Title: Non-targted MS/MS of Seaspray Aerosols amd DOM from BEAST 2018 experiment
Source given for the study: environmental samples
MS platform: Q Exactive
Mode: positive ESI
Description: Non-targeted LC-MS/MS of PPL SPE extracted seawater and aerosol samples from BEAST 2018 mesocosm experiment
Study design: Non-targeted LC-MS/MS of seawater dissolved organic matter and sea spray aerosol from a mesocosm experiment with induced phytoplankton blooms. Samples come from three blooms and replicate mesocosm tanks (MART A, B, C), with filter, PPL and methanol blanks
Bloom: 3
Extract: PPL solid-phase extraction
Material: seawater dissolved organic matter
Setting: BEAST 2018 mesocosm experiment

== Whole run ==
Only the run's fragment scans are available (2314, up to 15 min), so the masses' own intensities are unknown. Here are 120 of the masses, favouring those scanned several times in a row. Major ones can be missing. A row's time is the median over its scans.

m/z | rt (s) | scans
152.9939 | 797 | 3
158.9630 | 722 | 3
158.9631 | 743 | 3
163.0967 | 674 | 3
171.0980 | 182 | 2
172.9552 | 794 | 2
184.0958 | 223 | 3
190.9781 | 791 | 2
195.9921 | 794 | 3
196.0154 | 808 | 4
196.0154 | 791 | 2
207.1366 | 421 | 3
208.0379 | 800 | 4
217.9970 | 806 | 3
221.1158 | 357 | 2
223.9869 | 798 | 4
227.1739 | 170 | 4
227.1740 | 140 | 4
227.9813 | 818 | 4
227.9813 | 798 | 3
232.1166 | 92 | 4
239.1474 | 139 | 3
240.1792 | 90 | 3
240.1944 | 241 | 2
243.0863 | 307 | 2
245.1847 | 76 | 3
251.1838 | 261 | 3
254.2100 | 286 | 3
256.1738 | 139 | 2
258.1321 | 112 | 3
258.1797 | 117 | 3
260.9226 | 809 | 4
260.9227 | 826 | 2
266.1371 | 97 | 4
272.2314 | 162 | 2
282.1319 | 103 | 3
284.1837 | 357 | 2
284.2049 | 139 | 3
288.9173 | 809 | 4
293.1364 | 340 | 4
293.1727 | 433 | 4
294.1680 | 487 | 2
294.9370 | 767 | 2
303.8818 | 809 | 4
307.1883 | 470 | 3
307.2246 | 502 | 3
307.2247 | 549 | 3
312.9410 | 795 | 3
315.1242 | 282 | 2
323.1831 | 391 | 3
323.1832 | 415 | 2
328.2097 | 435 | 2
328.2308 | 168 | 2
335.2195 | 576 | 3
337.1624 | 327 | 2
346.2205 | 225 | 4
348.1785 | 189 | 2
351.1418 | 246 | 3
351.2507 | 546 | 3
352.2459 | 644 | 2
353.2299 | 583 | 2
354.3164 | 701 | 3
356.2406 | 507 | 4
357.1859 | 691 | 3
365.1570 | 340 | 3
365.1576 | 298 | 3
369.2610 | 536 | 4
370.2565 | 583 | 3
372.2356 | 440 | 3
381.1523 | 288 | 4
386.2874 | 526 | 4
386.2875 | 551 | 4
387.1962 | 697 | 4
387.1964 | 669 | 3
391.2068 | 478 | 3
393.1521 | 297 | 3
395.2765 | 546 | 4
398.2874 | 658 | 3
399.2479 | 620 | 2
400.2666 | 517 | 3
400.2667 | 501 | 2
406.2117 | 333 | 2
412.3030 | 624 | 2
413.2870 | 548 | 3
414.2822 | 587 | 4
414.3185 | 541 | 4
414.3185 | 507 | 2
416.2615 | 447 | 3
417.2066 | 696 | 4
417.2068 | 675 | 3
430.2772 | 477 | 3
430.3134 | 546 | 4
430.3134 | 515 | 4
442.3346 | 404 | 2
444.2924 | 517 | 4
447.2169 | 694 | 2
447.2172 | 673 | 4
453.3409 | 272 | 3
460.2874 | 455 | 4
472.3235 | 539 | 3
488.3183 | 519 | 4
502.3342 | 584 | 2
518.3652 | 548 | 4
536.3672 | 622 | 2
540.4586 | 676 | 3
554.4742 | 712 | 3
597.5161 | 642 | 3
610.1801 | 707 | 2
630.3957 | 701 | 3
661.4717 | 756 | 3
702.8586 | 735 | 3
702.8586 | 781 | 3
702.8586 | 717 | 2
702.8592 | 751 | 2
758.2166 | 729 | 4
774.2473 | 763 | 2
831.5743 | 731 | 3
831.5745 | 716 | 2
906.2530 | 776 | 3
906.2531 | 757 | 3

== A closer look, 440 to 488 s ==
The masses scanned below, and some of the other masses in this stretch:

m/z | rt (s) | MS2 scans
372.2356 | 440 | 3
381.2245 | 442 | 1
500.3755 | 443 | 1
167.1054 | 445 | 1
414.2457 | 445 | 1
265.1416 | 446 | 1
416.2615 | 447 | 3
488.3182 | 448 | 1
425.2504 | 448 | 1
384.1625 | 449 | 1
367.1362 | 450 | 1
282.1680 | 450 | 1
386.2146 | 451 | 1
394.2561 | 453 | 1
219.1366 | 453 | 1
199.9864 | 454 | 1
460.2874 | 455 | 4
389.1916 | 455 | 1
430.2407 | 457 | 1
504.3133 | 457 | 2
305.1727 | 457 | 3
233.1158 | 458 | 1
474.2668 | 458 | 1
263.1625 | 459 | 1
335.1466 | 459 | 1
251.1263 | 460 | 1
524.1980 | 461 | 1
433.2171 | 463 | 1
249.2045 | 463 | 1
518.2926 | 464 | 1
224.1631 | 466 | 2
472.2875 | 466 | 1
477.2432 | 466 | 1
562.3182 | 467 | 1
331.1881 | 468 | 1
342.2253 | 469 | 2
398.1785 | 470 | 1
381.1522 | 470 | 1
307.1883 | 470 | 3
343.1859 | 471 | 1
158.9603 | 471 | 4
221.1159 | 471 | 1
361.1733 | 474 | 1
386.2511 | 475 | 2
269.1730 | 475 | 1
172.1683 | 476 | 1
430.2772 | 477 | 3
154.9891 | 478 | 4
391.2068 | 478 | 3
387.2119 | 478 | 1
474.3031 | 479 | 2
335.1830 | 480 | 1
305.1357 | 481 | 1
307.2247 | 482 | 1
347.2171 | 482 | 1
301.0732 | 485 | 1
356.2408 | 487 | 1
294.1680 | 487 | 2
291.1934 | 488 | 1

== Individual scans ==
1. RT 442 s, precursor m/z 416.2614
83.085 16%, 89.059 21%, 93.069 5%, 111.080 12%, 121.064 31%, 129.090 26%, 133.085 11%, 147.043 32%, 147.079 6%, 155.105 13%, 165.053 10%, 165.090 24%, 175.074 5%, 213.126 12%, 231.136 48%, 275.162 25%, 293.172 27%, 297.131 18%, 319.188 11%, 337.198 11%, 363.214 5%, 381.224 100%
Ion C21H38NO7+, likely [M+NH4]+ of C21H34O7; structure open. (p = 0.97). Class: Organooxygen compounds.
Assigned peaks: 83.085 C6H11+; 89.059 C4H9O2+; 93.069 C7H9+; 111.080 C7H11O+; 121.064 C8H9O+; 129.090 C7H13O2+; 133.085 C6H13O3+; 147.043 C9H7O2+; 147.079 C10H11O+; 155.105 C9H15O2+; 165.053 C9H9O3+; 165.090 C10H13O2+; 175.074 C11H11O2+; 213.126 C15H17O+; 319.188 C19H27O4+; 337.198 C19H29O5+; 363.214 C21H31O5+; 381.224 C21H33O6+

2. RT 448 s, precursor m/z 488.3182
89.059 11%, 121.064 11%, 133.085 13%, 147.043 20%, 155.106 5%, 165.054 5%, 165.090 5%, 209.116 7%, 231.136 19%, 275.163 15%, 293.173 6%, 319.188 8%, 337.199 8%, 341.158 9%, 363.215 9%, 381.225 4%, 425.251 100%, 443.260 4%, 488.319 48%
Ion C25H46NO8+, likely [M+NH4]+ of C25H42O8; structure open. A better scan would help confirm this. (p = 0.90).
Assigned peaks: 89.059 C4H9O2+; 121.064 C8H9O+; 133.085 C6H13O3+; 147.043 C9H7O2+; 155.106 C9H15O2+; 165.054 C9H9O3+; 165.090 C10H13O2+; 209.116 C12H17O3+; 231.136 C15H19O2+; 425.251 C23H37O7+; 443.260 C23H39O8+; 488.319 C25H46NO8+ (precursor)

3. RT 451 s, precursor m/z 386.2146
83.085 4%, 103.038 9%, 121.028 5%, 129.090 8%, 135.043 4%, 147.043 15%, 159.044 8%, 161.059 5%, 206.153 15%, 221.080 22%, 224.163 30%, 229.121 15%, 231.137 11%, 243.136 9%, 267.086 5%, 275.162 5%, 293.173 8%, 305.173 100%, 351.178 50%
Losses from the precursor: H2O + NH3 to 351.178, C6H10O5 to 224.163, C6H12O6 to 206.153. Candidate ion formulas, none certain: C19H32NO7+ 0.60. Top candidate: [M+NH4]+ of C19H28O7. Under C19H32NO7+: fragment formulas: 351.178 C19H27O6+, 305.173 C18H25O4+, 293.173 C17H25O4+, 275.162 C17H23O3+, 243.136 C16H19O2+, 224.163 C13H22NO2+, 206.153 C13H20NO+, 161.059 C10H9O2+, 159.044 C10H7O2+, 147.043 C9H7O2+, 135.043 C8H7O2+, 129.090 C7H13O2+, 121.028 C7H5O2+, 103.038 C4H7O3+, 83.085 C6H11+. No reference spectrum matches.

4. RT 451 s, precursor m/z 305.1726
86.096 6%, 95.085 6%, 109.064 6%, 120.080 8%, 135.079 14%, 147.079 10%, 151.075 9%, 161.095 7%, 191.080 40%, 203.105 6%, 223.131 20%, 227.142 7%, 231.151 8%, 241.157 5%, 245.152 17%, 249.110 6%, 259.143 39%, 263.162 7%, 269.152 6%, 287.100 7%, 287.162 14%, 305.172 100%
Losses from the precursor: H2O to 287.162, 2 H2O to 269.152, C2H2O to 263.162, C2H4O2 to 245.152. Low-mass fragments fit 151.075 C9H11O2+, 135.079 C9H11O+, 120.080 C8H10N+, 109.064 C7H9O+, 95.085 C7H11+, 86.096 C5H12N+. Commonly read as 120.080 (phenylalanine immonium), though other structures fit. Formula: undetermined. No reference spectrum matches.

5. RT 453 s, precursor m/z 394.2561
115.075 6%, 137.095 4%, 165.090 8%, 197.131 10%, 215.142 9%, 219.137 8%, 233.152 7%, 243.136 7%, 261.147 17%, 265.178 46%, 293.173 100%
Candidate ion formulas, none certain: C22H36NO5+ 0.89. Under C22H36NO5+: fragment formulas: 293.173 C17H25O4+, 265.178 C16H25O3+, 261.147 C16H21O3+, 233.152 C15H21O2+, 219.137 C14H19O2+, 215.142 C15H19O+, 197.131 C15H17+, 165.090 C10H13O2+, 137.095 C9H13O+, 115.075 C6H11O2+. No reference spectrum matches.

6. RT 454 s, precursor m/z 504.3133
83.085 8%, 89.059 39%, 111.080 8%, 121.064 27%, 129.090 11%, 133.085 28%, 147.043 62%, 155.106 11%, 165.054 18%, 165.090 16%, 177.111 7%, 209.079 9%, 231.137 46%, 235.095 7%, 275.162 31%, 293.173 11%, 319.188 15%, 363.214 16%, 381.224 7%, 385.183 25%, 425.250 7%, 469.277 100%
Ion C25H46NO9+, likely [M+NH4]+ of C25H42O9; structure open. (p = 0.79).
Assigned peaks: 83.085 C6H11+; 89.059 C4H9O2+; 111.080 C7H11O+; 121.064 C8H9O+; 129.090 C7H13O2+; 133.085 C6H13O3+; 147.043 C9H7O2+; 155.106 C9H15O2+; 165.054 C9H9O3+; 165.090 C10H13O2+; 177.111 C8H17O4+; 209.079 C11H13O4+; 231.137 C15H19O2+; 235.095 C13H15O4+; 275.162 C17H23O3+; 425.250 C23H37O7+; 469.277 C25H41O8+

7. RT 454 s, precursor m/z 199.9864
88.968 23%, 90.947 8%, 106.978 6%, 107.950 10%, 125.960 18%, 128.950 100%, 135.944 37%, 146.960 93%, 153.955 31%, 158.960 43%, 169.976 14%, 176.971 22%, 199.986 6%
Likely inorganic or metal-containing ion. (p = 0.80)

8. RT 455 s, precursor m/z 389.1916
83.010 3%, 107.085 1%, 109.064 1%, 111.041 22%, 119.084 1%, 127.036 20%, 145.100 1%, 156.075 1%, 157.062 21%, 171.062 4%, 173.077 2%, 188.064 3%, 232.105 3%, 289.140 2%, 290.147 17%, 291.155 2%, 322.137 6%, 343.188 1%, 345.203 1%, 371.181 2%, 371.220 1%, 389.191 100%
Ion C20H30NaO6+, likely [M+Na]+ of C20H30O6; structure open. This ion alone may not settle the call. (p = 0.82).
Assigned peaks: 83.010 C2H4NaO2+; 107.085 C8H11+; 109.064 C7H9O+; 111.041 C4H8NaO2+; 119.084 C9H11+; 127.036 C4H8NaO3+; 145.100 C11H13+; 157.062 C9H10NaO+; 171.062 C6H12NaO4+; 173.077 C6H14NaO4+; 232.105 C12H17NaO3+•; 290.147 C15H23NaO4+•; 291.155 C15H24NaO4+; 322.137 C15H23NaO6+•; 371.181 C20H28NaO5+; 389.191 C20H30NaO6+ (precursor)

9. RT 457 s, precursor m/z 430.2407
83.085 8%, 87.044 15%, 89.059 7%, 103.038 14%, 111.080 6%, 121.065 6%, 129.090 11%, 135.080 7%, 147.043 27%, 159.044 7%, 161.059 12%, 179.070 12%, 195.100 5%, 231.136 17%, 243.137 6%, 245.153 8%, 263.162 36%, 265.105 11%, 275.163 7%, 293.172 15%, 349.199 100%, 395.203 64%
Ion C21H36NO8+, likely [M+NH4]+ of C21H32O8; structure open. (p = 0.78).
Assigned peaks: 83.085 C6H11+; 87.044 C4H7O2+; 89.059 C4H9O2+; 103.038 C4H7O3+; 111.080 C7H11O+; 121.065 C8H9O+; 129.090 C7H13O2+; 135.080 C9H11O+; 147.043 C9H7O2+; 159.044 C10H7O2+; 161.059 C10H9O2+; 179.070 C10H11O3+; 195.100 C11H15O3+; 231.136 C15H19O2+; 263.162 C16H23O3+; 293.172 C17H25O4+; 349.199 C20H29O5+; 395.203 C21H31O7+

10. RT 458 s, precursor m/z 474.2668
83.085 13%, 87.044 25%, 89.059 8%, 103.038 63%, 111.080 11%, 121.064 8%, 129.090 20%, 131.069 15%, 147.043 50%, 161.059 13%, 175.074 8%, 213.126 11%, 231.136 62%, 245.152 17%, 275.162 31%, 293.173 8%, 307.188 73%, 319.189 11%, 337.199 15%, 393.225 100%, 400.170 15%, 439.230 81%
Ion C23H40NO9+, likely [M+NH4]+ of C23H36O9; structure open. (p = 0.89).
Assigned peaks: 83.085 C6H11+; 87.044 C4H7O2+; 89.059 C4H9O2+; 103.038 C4H7O3+; 111.080 C7H11O+; 121.064 C8H9O+; 129.090 C7H13O2+; 131.069 C6H11O3+; 147.043 C9H7O2+; 161.059 C10H9O2+; 175.074 C11H11O2+; 213.126 C15H17O+; 231.136 C15H19O2+; 245.152 C16H21O2+; 293.173 C17H25O4+; 307.188 C18H27O4+; 337.199 C19H29O5+; 393.225 C22H33O6+; 400.170 C19H28O9+•; 439.230 C23H35O8+

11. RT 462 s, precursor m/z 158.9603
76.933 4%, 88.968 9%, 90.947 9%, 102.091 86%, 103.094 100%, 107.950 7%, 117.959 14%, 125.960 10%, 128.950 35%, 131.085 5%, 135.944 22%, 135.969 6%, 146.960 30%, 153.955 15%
Likely inorganic or metal-containing ion. A better scan would help confirm this. (p = 0.78)

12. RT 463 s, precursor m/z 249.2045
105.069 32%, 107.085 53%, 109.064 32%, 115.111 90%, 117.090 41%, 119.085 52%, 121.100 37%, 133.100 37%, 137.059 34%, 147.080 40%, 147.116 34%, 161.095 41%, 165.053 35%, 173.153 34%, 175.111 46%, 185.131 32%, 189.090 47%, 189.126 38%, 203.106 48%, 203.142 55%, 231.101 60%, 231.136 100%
Ion formula probably C13H29O4+. A better scan would help confirm this.

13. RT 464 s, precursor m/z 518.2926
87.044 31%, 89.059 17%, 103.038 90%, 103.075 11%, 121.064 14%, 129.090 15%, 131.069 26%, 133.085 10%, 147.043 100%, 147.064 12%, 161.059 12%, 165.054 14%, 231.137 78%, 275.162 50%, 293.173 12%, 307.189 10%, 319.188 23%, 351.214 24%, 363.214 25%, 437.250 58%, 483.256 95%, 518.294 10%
Ion C25H44NO10+, likely [M+NH4]+ of C25H40O10; structure open. (p = 0.89).
Assigned peaks: 87.044 C4H7O2+; 89.059 C4H9O2+; 103.038 C4H7O3+; 103.075 C5H11O2+; 121.064 C8H9O+; 129.090 C7H13O2+; 131.069 C6H11O3+; 133.085 C6H13O3+; 147.043 C9H7O2+; 147.064 C6H11O4+; 161.059 C10H9O2+; 165.054 C9H9O3+; 231.137 C15H19O2+; 275.162 C17H23O3+; 293.173 C17H25O4+; 307.189 C18H27O4+; 351.214 C20H31O5+; 437.250 C24H37O7+; 483.256 C25H39O9+; 518.294 C25H44NO10+ (precursor)

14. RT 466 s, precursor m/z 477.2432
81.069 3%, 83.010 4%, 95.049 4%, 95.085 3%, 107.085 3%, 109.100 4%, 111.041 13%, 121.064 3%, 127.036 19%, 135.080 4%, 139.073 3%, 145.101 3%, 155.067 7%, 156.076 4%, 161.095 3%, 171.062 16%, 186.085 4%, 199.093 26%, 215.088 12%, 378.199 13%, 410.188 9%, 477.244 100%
Ion C24H38NaO8+, likely [M+Na]+ of C24H38O8; structure open. (p = 0.80).
Assigned peaks: 81.069 C6H9+; 83.010 C2H4NaO2+; 95.049 C6H7O+; 95.085 C7H11+; 107.085 C8H11+; 109.100 C8H13+; 111.041 C4H8NaO2+; 121.064 C8H9O+; 127.036 C4H8NaO3+; 135.080 C9H11O+; 145.101 C11H13+; 155.067 C6H12NaO3+; 161.095 C11H13O+; 171.062 C6H12NaO4+; 199.093 C8H16NaO4+; 215.088 C8H16NaO5+; 378.199 C19H31NaO6+•; 410.188 C19H31NaO8+•; 477.244 C24H38NaO8+ (precursor)

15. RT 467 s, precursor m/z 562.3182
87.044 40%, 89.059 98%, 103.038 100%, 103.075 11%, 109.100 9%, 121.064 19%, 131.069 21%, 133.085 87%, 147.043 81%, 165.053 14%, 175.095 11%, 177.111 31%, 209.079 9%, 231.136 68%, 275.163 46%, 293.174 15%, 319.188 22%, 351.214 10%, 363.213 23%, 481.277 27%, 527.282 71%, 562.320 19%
Ion C27H48NO11+, likely [M+NH4]+ of C27H44O11; structure open. (p = 0.86).
Assigned peaks: 87.044 C4H7O2+; 89.059 C4H9O2+; 103.038 C4H7O3+; 103.075 C5H11O2+; 109.100 C8H13+; 121.064 C8H9O+; 131.069 C6H11O3+; 133.085 C6H13O3+; 147.043 C9H7O2+; 165.053 C9H9O3+; 175.095 C8H15O4+; 177.111 C8H17O4+; 209.079 C11H13O4+; 231.136 C15H19O2+; 275.163 C17H23O3+; 293.174 C17H25O4+; 351.214 C20H31O5+; 481.277 C26H41O8+; 527.282 C27H43O10+; 562.320 C27H48NO11+ (precursor)

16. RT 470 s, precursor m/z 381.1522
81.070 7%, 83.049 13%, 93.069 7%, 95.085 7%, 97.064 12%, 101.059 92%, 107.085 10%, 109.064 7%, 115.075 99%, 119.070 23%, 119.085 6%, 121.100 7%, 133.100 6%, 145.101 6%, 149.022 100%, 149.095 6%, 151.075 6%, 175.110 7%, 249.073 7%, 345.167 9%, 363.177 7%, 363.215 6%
Ion C19H25O8+, likely [M+H]+ of C19H24O8; structure open. (p = 0.82).
Assigned peaks: 81.070 C6H9+; 83.049 C5H7O+; 93.069 C7H9+; 95.085 C7H11+; 97.064 C6H9O+; 101.059 C5H9O2+; 107.085 C8H11+; 109.064 C7H9O+; 115.075 C6H11O2+; 119.070 C5H11O3+; 119.085 C9H11+; 121.100 C9H13+; 133.100 C10H13+; 145.101 C11H13+; 149.022 C8H5O3+; 149.095 C10H13O+; 151.075 C9H11O2+; 175.110 C12H15O+

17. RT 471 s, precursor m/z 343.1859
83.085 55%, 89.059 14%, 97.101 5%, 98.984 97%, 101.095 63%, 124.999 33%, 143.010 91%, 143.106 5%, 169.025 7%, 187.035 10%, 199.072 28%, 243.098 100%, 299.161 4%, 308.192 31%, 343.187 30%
[M+H]+ of C14H31O7P; a weak lead is bis(2-butoxyethyl) 2-hydroxyethyl phosphate, CCCCOCCOP(=O)(OCCO)OCCOCCCC or something close to it. (p = 0.52).
Assigned peaks: 83.085 C6H11+; 89.059 C4H9O2+; 97.101 C7H13+; 98.984 H4O4P+; 101.095 C6H13O+; 124.999 C2H6O4P+; 143.010 C2H8O5P+; 143.106 C8H15O2+; 169.025 C4H10O5P+; 187.035 C4H12O6P+; 199.072 C6H16O5P+; 243.098 C8H20O6P+; 299.161 C12H28O6P+; 343.187 C14H32O7P+ (precursor)
Structure candidates for C14H31O7P [M+H]+, most likely first: bis(2-butoxyethyl) 2-hydroxyethyl phosphate, CCCCOCCOP(=O)(OCCO)OCCOCCCC: 48%; CCCCOCCOCCOP(=O)(O)OCCOCCCC (in silico): 5%; other: 47%

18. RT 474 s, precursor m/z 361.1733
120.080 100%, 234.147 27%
Candidate ion formulas, none certain: C19H25N2O5+ 0.62. Top candidate: [M+H]+ of C19H24N2O5. Under C19H25N2O5+: assigned product ions: 234.147 C14H20NO2+, 120.080 C8H10N+. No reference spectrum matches.

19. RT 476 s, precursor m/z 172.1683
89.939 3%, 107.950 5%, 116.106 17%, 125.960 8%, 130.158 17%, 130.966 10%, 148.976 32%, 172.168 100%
The ion is C10H22NO+.

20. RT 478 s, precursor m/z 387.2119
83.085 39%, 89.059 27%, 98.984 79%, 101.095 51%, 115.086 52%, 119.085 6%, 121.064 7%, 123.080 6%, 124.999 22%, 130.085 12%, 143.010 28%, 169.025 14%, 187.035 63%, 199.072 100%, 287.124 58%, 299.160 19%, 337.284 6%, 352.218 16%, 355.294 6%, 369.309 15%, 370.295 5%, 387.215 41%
Ion C16H36O8P+, likely [M+H]+ of C16H35O8P; structure open. (p = 0.81). Class: Organic phosphoric acids and derivatives.
Assigned peaks: 83.085 C6H11+; 89.059 C4H9O2+; 98.984 H4O4P+; 101.095 C6H13O+; 119.085 C9H11+; 121.064 C8H9O+; 123.080 C8H11O+; 124.999 C2H6O4P+; 143.010 C2H8O5P+; 169.025 C4H10O5P+; 187.035 C4H12O6P+; 199.072 C6H16O5P+; 287.124 C10H24O7P+; 299.160 C12H28O6P+; 387.215 C16H36O8P+ (precursor)
Structure candidates for C16H35O8P [M+H]+, most likely first: CCCCOCCOP(=O)(OCCOCCO)OCCOCCCC (in silico): 21%; other: 79%

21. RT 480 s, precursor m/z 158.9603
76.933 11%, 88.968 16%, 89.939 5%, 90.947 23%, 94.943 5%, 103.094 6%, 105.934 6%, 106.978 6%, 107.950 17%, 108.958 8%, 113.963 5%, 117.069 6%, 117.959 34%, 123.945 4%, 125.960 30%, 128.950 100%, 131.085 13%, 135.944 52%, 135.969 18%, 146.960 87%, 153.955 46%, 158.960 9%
Likely inorganic or metal-containing ion. (p = 0.80)

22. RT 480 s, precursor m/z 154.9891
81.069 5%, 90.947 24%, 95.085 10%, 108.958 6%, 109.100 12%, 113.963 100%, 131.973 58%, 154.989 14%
Probably not a sample metabolite as such: iron adduct ion, FeC4H7N2O+. (p = 0.92)

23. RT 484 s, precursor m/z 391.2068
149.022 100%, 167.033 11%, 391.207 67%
Ion formula probably C20H32NaO6+. (p = 0.67).
Assigned peaks: 149.022 C8H5O3+; 167.033 C8H7O4+; 391.207 C20H32NaO6+ (precursor)

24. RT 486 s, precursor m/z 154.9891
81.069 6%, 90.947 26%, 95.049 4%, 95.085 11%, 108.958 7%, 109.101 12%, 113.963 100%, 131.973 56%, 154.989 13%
Probably not a sample metabolite as such: iron adduct ion, FeC4H7N2O+. (p = 0.92)

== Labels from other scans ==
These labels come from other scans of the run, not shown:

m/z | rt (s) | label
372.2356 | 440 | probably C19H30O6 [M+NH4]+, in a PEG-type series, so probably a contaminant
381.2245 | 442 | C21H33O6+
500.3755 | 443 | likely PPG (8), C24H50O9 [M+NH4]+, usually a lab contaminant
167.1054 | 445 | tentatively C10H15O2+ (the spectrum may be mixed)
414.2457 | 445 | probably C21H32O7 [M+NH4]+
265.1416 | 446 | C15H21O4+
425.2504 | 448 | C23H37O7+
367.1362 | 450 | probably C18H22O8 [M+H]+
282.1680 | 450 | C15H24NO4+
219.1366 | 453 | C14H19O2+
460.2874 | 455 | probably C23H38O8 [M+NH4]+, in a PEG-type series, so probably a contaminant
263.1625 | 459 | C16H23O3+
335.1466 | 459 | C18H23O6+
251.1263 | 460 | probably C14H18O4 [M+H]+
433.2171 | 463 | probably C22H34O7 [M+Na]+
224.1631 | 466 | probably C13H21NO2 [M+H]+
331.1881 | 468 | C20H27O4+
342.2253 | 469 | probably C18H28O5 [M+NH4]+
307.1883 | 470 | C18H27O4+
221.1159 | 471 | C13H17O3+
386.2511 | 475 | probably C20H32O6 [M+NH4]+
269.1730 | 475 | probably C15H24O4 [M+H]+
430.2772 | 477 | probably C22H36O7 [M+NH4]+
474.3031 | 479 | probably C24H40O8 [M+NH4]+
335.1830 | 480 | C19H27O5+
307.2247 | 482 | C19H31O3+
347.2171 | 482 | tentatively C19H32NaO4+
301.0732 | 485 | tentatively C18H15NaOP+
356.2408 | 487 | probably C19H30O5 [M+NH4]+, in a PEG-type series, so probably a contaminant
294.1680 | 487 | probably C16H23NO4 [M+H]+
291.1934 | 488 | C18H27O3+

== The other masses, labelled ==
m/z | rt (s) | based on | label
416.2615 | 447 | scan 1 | probably C21H34O7 [M+NH4]+, in a PEG-type series, so probably a contaminant
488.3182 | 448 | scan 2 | probably C25H42O8 [M+NH4]+
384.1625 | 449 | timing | probably [M+NH4]+ of the molecule that gives 367.1362 (C18H22O8)
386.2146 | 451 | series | probably an ethoxylated polymer, one of a series 44.026 Da apart in neutral mass
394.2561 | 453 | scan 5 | unlabelled
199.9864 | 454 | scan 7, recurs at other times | probably an inorganic or metal-containing ion (perhaps background, or a peak's tail)
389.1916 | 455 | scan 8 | probably C20H30O6 [M+Na]+
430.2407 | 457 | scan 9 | probably C21H32O8 [M+NH4]+, in a PEG-type series, so probably a contaminant
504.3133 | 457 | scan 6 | probably C25H42O9 [M+NH4]+, in a PEG-type series, so probably a contaminant
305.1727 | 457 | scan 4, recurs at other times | unlabelled (perhaps background, or a peak's tail)
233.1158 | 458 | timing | probably [M+H-H2O]+ of the molecule that gives 251.1263 (C14H18O4)
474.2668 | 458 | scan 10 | probably C23H36O9 [M+NH4]+, in a PEG-type series, so probably a contaminant
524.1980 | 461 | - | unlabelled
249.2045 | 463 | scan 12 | tentatively C13H29O4+
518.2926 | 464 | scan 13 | probably C25H40O10 [M+NH4]+, in a PEG-type series, so probably a contaminant
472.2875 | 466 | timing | probably [M+NH4]+ of the molecule that gives 477.2432 (C24H38O8)
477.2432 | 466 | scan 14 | probably C24H38O8 [M+Na]+
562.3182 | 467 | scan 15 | probably C27H44O11 [M+NH4]+, in a PEG-type series, so probably a contaminant
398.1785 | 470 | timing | probably [M+NH4]+ of the molecule that gives 381.1522 (C19H24O8)
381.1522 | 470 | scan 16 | probably C19H24O8 [M+H]+
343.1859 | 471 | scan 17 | tentatively bis(2-butoxyethyl) 2-hydroxyethyl phosphate or an isomer, C14H31O7P [M+H]+, usually a lab contaminant
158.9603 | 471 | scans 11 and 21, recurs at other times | probably an inorganic or metal-containing ion (perhaps background, or a peak's tail)
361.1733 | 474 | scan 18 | unlabelled
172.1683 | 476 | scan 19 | probably C10H22NO+
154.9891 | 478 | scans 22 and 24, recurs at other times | probably an iron adduct ion (perhaps background, or a peak's tail)
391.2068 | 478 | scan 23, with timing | probably [M+Na]+ of the molecule that gives 386.2511 (C20H32O6)
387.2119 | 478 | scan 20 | probably C16H35O8P [M+H]+
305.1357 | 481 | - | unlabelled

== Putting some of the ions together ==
- At 450 s, 2 masses probably come from one molecule, C18H22O8: 367.1362 [M+H]+ and 384.1625 [M+NH4]+.
- At 460 s, 2 masses probably come from one molecule, C14H18O4: 251.1263 [M+H]+ and 233.1158 [M+H-H2O]+.
- At 466 s, 2 masses probably come from one molecule, C24H38O8: 477.2432 [M+Na]+ and 472.2875 [M+NH4]+.
- At 470 s, 2 masses probably come from one molecule, C19H24O8: 381.1522 [M+H]+ and 398.1785 [M+NH4]+.
- At 475 s, 2 masses probably come from one molecule, C20H32O6: 386.2511 [M+NH4]+ and 391.2068 [M+Na]+.